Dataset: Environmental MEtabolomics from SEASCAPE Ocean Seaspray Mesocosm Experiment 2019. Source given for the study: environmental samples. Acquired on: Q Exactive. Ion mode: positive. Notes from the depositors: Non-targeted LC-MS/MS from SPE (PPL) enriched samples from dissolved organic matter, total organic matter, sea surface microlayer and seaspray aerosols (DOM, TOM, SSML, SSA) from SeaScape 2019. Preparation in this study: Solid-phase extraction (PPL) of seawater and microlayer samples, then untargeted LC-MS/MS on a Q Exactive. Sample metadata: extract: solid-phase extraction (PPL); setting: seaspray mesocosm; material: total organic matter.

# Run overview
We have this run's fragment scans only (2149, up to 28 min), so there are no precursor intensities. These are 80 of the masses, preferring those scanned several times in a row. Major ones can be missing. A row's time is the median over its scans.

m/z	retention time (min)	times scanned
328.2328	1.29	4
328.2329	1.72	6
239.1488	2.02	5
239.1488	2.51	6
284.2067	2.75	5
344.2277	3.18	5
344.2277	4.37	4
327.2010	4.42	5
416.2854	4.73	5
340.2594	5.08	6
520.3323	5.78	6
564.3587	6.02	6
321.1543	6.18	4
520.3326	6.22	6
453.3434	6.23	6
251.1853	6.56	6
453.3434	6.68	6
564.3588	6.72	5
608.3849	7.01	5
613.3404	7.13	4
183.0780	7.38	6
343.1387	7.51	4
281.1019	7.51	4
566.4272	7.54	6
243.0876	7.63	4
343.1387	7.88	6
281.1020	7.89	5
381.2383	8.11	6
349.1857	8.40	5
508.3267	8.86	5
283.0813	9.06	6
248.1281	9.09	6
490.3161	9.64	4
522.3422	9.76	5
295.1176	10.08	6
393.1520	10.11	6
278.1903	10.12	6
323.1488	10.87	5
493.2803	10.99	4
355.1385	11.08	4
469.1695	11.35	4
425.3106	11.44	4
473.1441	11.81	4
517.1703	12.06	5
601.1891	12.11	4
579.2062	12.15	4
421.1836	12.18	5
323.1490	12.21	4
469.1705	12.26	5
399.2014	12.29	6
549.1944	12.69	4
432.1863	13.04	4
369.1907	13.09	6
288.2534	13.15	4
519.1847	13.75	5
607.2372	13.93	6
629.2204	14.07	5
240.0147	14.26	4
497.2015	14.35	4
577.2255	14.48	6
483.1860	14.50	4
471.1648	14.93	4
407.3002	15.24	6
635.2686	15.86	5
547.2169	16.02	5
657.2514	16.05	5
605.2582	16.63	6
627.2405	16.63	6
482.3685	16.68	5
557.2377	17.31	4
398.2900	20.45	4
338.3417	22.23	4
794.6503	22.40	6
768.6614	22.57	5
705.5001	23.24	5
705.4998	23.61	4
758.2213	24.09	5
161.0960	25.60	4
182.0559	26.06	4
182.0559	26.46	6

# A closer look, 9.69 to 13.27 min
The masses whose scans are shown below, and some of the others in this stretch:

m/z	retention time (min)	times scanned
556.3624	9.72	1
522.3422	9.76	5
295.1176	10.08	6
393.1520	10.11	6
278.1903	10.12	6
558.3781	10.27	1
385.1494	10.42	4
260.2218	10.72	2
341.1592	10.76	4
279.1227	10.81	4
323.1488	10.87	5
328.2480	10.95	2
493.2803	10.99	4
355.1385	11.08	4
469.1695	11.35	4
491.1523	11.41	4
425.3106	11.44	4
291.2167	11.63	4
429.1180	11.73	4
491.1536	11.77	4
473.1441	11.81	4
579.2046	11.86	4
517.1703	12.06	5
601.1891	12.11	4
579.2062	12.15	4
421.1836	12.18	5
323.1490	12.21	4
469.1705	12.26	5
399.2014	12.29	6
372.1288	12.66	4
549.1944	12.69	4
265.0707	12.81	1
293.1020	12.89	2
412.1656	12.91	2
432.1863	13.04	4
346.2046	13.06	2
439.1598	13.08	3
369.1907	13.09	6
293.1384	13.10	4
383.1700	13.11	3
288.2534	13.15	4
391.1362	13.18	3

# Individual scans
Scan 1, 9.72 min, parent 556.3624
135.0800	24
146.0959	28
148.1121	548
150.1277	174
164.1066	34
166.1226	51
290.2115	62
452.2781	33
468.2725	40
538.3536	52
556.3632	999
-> Formula only (level 4): ion C33H50NO6+; adduct uncertain.
Assigned peaks:
  135.0800 = C9H11O+
  146.0959 = C10H12N+
  148.1121 = C10H14N+
  150.1277 = C10H16N+
  164.1066 = C10H14NO+
  166.1226 = C10H16NO+
  290.2115 = C18H28NO2+
  452.2781 = C28H38NO4+
  538.3536 = C33H48NO5+ loss of H2O
  556.3632 = C33H50NO6+ (precursor)

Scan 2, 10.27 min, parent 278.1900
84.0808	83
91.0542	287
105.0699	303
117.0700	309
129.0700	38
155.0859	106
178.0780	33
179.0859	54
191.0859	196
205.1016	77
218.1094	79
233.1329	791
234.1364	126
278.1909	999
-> Composition C20H24N+; not identified further. Likely class: Dibenzocycloheptenes.
Assigned peaks:
  84.0808 = C5H10N+
  91.0542 = C7H7+
  105.0699 = C8H9+
  117.0700 = C9H9+
  129.0700 = C10H9+
  155.0859 = C12H11+
  179.0859 = C14H11+ loss of C6H13N
  191.0859 = C15H11+ loss of C5H13N
  205.1016 = C16H13+ loss of C4H11N
  233.1329 = C18H17+ loss of C2H7N
  278.1909 = C20H24N+ (precursor)

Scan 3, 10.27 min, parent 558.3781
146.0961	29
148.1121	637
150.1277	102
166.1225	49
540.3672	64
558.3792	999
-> The ion is best explained as C33H52NO6+.
Assigned peaks:
  146.0961 = C10H12N+
  148.1121 = C10H14N+
  150.1277 = C10H16N+
  166.1225 = C10H16NO+
  540.3672 = C33H50NO5+ loss of H2O
  558.3792 = C33H52NO6+ (precursor)

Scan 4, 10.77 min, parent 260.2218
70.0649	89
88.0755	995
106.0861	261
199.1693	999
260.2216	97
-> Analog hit: Lauryl diethanolamide | CCCCCCCCCCCC(=O)N(CCO)CCO | [M+H]+ | delta -28.0313 | -C2H4. So [M+H]+ of C14H29NO3. Probably C2H4 fewer (chain two carbons shorter); the site is not known. Treat the relationship as a lead only.
Assigned peaks:
  70.0649 = C4H8N+
  88.0755 = C4H10NO+
  106.0861 = C4H12NO2+
  199.1693 = C12H23O2+ loss of C2H7NO
  260.2216 = C14H30NO3+ (precursor)

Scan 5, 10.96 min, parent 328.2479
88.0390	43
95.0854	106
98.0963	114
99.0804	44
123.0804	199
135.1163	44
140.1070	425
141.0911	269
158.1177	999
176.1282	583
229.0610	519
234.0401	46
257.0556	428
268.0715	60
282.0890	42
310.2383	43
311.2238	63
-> Likely CC(C)CC1NC(=O)CCCCCCCC(C)OC(=O)CC1O or a close isomer (C18H33NO4, [M+H]+).
Possible structures for C18H33NO4 [M+H]+ (probability):
  CC(C)CC1NC(=O)CCCCCCCC(C)OC(=O)CC1O, p=30%
  none of these, p=70%
Assigned peaks:
  88.0390 = C3H6NO2+
  95.0854 = C7H11+
  98.0963 = C6H12N+
  99.0804 = C6H11O+
  123.0804 = C8H11O+
  135.1163 = C10H15+
  140.1070 = C8H14NO+
  141.0911 = C8H13O2+
  158.1177 = C8H16NO2+
  176.1282 = C8H18NO3+
  310.2383 = C18H32NO3+ loss of H2O

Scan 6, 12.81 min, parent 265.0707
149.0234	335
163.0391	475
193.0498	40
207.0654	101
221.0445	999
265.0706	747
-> Composition C13H13O6+; not identified further.
Assigned peaks:
  149.0234 = C8H5O3+
  163.0391 = C9H7O3+
  193.0498 = C10H9O4+ loss of C3H4O2
  207.0654 = C11H11O4+ loss of C2H2O2
  221.0445 = C11H9O5+ loss of C2H4O
  265.0706 = C13H13O6+ (precursor)

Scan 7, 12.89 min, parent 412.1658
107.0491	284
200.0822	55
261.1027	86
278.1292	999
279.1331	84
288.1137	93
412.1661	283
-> Level 2: Coelenteramide | C25H21N3O3 | [M+H]+ | c1(Cc2nc(-c3ccc(O)cc3)cnc2N=C(O)Cc2ccc(O)cc2)ccccc1 Stereochemistry is not determined. Compound class: Benzenoids > Benzene and substituted derivatives.
Assigned peaks:
  107.0491 = C7H7O+ hydroxybenzyl
  200.0822 = C11H10N3O+
  261.1027 = C17H13N2O+ (*c1ncc(-c2ccc(O)cc2)nc1Cc1ccccc1)
  278.1292 = C17H16N3O+
  288.1137 = C18H14N3O+
  412.1661 = C25H22N3O3+ (precursor)

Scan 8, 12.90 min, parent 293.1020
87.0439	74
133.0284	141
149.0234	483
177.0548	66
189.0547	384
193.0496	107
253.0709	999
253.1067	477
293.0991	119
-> Composition C15H17O6+; not identified further.
Assigned peaks:
  87.0439 = C4H7O2+
  133.0284 = C8H5O2+
  149.0234 = C8H5O3+
  177.0548 = C10H9O3+
  189.0547 = C11H9O3+
  193.0496 = C10H9O4+
  253.0709 = C12H13O6+ loss of C3H4
  293.0991 = C15H17O6+ (precursor)

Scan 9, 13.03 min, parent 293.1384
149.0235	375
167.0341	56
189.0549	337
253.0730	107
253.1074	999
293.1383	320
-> Ion formula probably C16H21O5+.
Assigned peaks:
  149.0235 = C8H5O3+
  167.0341 = C8H7O4+
  189.0549 = C11H9O3+
  253.1074 = C13H17O5+ loss of C3H4
  293.1383 = C16H21O5+ (precursor)

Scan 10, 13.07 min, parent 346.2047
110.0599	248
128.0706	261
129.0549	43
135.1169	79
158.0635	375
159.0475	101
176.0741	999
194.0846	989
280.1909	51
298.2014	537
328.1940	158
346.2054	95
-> Ion formula probably C17H32NO4S+.
Assigned peaks:
  110.0599 = C6H8NO+
  128.0706 = C6H10NO2+
  129.0549 = C6H9O3+
  135.1169 = C10H15+
  158.0635 = C7H12NOS+
  159.0475 = C7H11O2S+
  176.0741 = C7H14NO2S+
  194.0846 = C7H16NO3S+
  280.1909 = C16H26NO3+
  298.2014 = C16H28NO4+ loss of CH4S
  328.1940 = C17H30NO3S+ loss of H2O
  346.2054 = C17H32NO4S+ (precursor)

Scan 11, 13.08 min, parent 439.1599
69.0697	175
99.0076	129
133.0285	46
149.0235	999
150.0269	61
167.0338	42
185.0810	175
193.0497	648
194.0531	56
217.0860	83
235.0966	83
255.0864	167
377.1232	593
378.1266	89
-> Likely formula C21H26O10 ([M+H]+, ion C21H27O10+).
Assigned peaks:
  69.0697 = C5H9+
  99.0076 = C4H3O3+
  133.0285 = C8H5O2+
  149.0235 = C8H5O3+
  167.0338 = C8H7O4+
  185.0810 = C9H13O4+
  193.0497 = C10H9O4+
  217.0860 = C13H13O3+
  235.0966 = C13H15O4+
  255.0864 = C12H15O6+
  377.1232 = C19H21O8+ loss of C2H6O2

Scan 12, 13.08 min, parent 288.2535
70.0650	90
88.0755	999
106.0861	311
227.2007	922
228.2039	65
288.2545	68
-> Level 2: Lauryl diethanolamide | C16H33NO3 | [M+H]+ | C(O)CN(CCO)C(=O)CCCCCCCCCCC The spectrum does not place double bonds or branches. Class: Lipids and lipid-like molecules / Fatty Acyls.
Assigned peaks:
  70.0650 = C4H8N+
  88.0755 = C4H10NO+
  106.0861 = C4H12NO2+
  227.2007 = C14H27O2+ loss of C2H7NO
  288.2545 = C16H34NO3+ (precursor)

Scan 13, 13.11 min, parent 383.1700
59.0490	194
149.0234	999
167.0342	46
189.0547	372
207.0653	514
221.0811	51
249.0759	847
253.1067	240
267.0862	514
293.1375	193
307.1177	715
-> Likely formula C19H26O8 ([M+H]+, ion C19H27O8+). Likely class: Benzene and substituted derivatives.
Assigned peaks:
  59.0490 = C3H7O+
  149.0234 = C8H5O3+
  167.0342 = C8H7O4+
  189.0547 = C11H9O3+
  207.0653 = C11H11O4+
  221.0811 = C12H13O4+
  249.0759 = C13H13O5+
  253.1067 = C13H17O5+
  267.0862 = C13H15O6+
  293.1375 = C16H21O5+ loss of C3H6O3
  307.1177 = C16H19O6+ loss of C3H8O2

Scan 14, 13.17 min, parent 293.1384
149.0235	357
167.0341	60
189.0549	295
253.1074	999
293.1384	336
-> Ion formula probably C16H21O5+.
Assigned peaks:
  149.0235 = C8H5O3+
  167.0341 = C8H7O4+
  189.0549 = C11H9O3+
  253.1074 = C13H17O5+ loss of C3H4
  293.1384 = C16H21O5+ (precursor)

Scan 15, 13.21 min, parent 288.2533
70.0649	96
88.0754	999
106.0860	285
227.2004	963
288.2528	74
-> Putatively Lauryl diethanolamide (C16H33NO3, [M+H]+): CCCCCCCCCCCC(=O)N(CCO)CCO Chain isomers are possible. Class: Lipids and lipid-like molecules > Fatty Acyls.
Assigned peaks:
  70.0649 = C4H8N+
  88.0754 = C4H10NO+
  106.0860 = C4H12NO2+
  227.2004 = C14H27O2+ loss of C2H7NO
  288.2528 = C16H34NO3+ (precursor)

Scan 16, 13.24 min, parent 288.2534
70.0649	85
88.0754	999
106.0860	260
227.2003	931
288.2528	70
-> C16H33NO3, seen as [M+H]+. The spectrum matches Lauryl diethanolamide, CCCCCCCCCCCC(=O)N(CCO)CCO (MSI level 2). The spectrum does not place double bonds or branches. (Lipids and lipid-like molecules / Fatty Acyls).
Assigned peaks:
  70.0649 = C4H8N+
  88.0754 = C4H10NO+
  106.0860 = C4H12NO2+
  227.2003 = C14H27O2+ loss of C2H7NO
  288.2528 = C16H34NO3+ (precursor)

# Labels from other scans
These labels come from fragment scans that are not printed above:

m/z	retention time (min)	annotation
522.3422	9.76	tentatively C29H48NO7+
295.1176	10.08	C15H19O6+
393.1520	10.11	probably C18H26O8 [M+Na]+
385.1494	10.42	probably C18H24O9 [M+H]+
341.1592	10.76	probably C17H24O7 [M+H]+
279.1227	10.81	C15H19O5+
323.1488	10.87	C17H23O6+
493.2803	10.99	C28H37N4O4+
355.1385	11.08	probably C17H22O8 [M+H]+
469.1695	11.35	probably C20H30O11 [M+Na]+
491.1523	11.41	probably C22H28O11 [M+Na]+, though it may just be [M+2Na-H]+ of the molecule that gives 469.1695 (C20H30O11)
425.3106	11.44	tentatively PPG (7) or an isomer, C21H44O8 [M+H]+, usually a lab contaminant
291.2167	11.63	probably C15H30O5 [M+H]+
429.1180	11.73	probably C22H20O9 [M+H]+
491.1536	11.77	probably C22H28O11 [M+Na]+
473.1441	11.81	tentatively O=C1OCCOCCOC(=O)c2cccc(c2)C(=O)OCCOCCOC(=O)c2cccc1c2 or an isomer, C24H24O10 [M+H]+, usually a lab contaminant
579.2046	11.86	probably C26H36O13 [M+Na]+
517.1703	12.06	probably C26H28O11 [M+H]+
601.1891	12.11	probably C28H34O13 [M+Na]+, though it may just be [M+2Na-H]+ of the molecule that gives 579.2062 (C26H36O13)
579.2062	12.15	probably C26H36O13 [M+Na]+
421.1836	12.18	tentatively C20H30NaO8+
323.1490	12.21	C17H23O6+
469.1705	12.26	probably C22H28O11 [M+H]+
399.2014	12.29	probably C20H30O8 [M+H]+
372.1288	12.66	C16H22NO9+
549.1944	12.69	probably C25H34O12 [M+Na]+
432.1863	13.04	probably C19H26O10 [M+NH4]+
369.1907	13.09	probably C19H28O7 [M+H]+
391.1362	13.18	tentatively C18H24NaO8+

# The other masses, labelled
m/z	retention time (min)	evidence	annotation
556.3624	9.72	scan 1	C33H50NO6+
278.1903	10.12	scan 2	C20H24N+
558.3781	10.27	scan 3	C33H52NO6+
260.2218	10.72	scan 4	probably C14H29NO3 [M+H]+
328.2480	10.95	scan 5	likely CC(C)CC1NC(=O)CCCCCCCC(C)OC(=O)CC1O or an isomer, C18H33NO4 [M+H]+
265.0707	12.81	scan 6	C13H13O6+
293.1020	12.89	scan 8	C15H17O6+
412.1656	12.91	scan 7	putatively Coelenteramide, C25H21N3O3 [M+H]+
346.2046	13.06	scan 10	tentatively C17H32NO4S+
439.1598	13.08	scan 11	probably C21H26O10 [M+H]+
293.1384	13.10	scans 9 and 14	tentatively C16H21O5+
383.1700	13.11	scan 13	probably C19H26O8 [M+H]+
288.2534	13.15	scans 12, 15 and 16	putatively Lauryl diethanolamide or an isomer, C16H33NO3 [M+H]+, usually a lab contaminant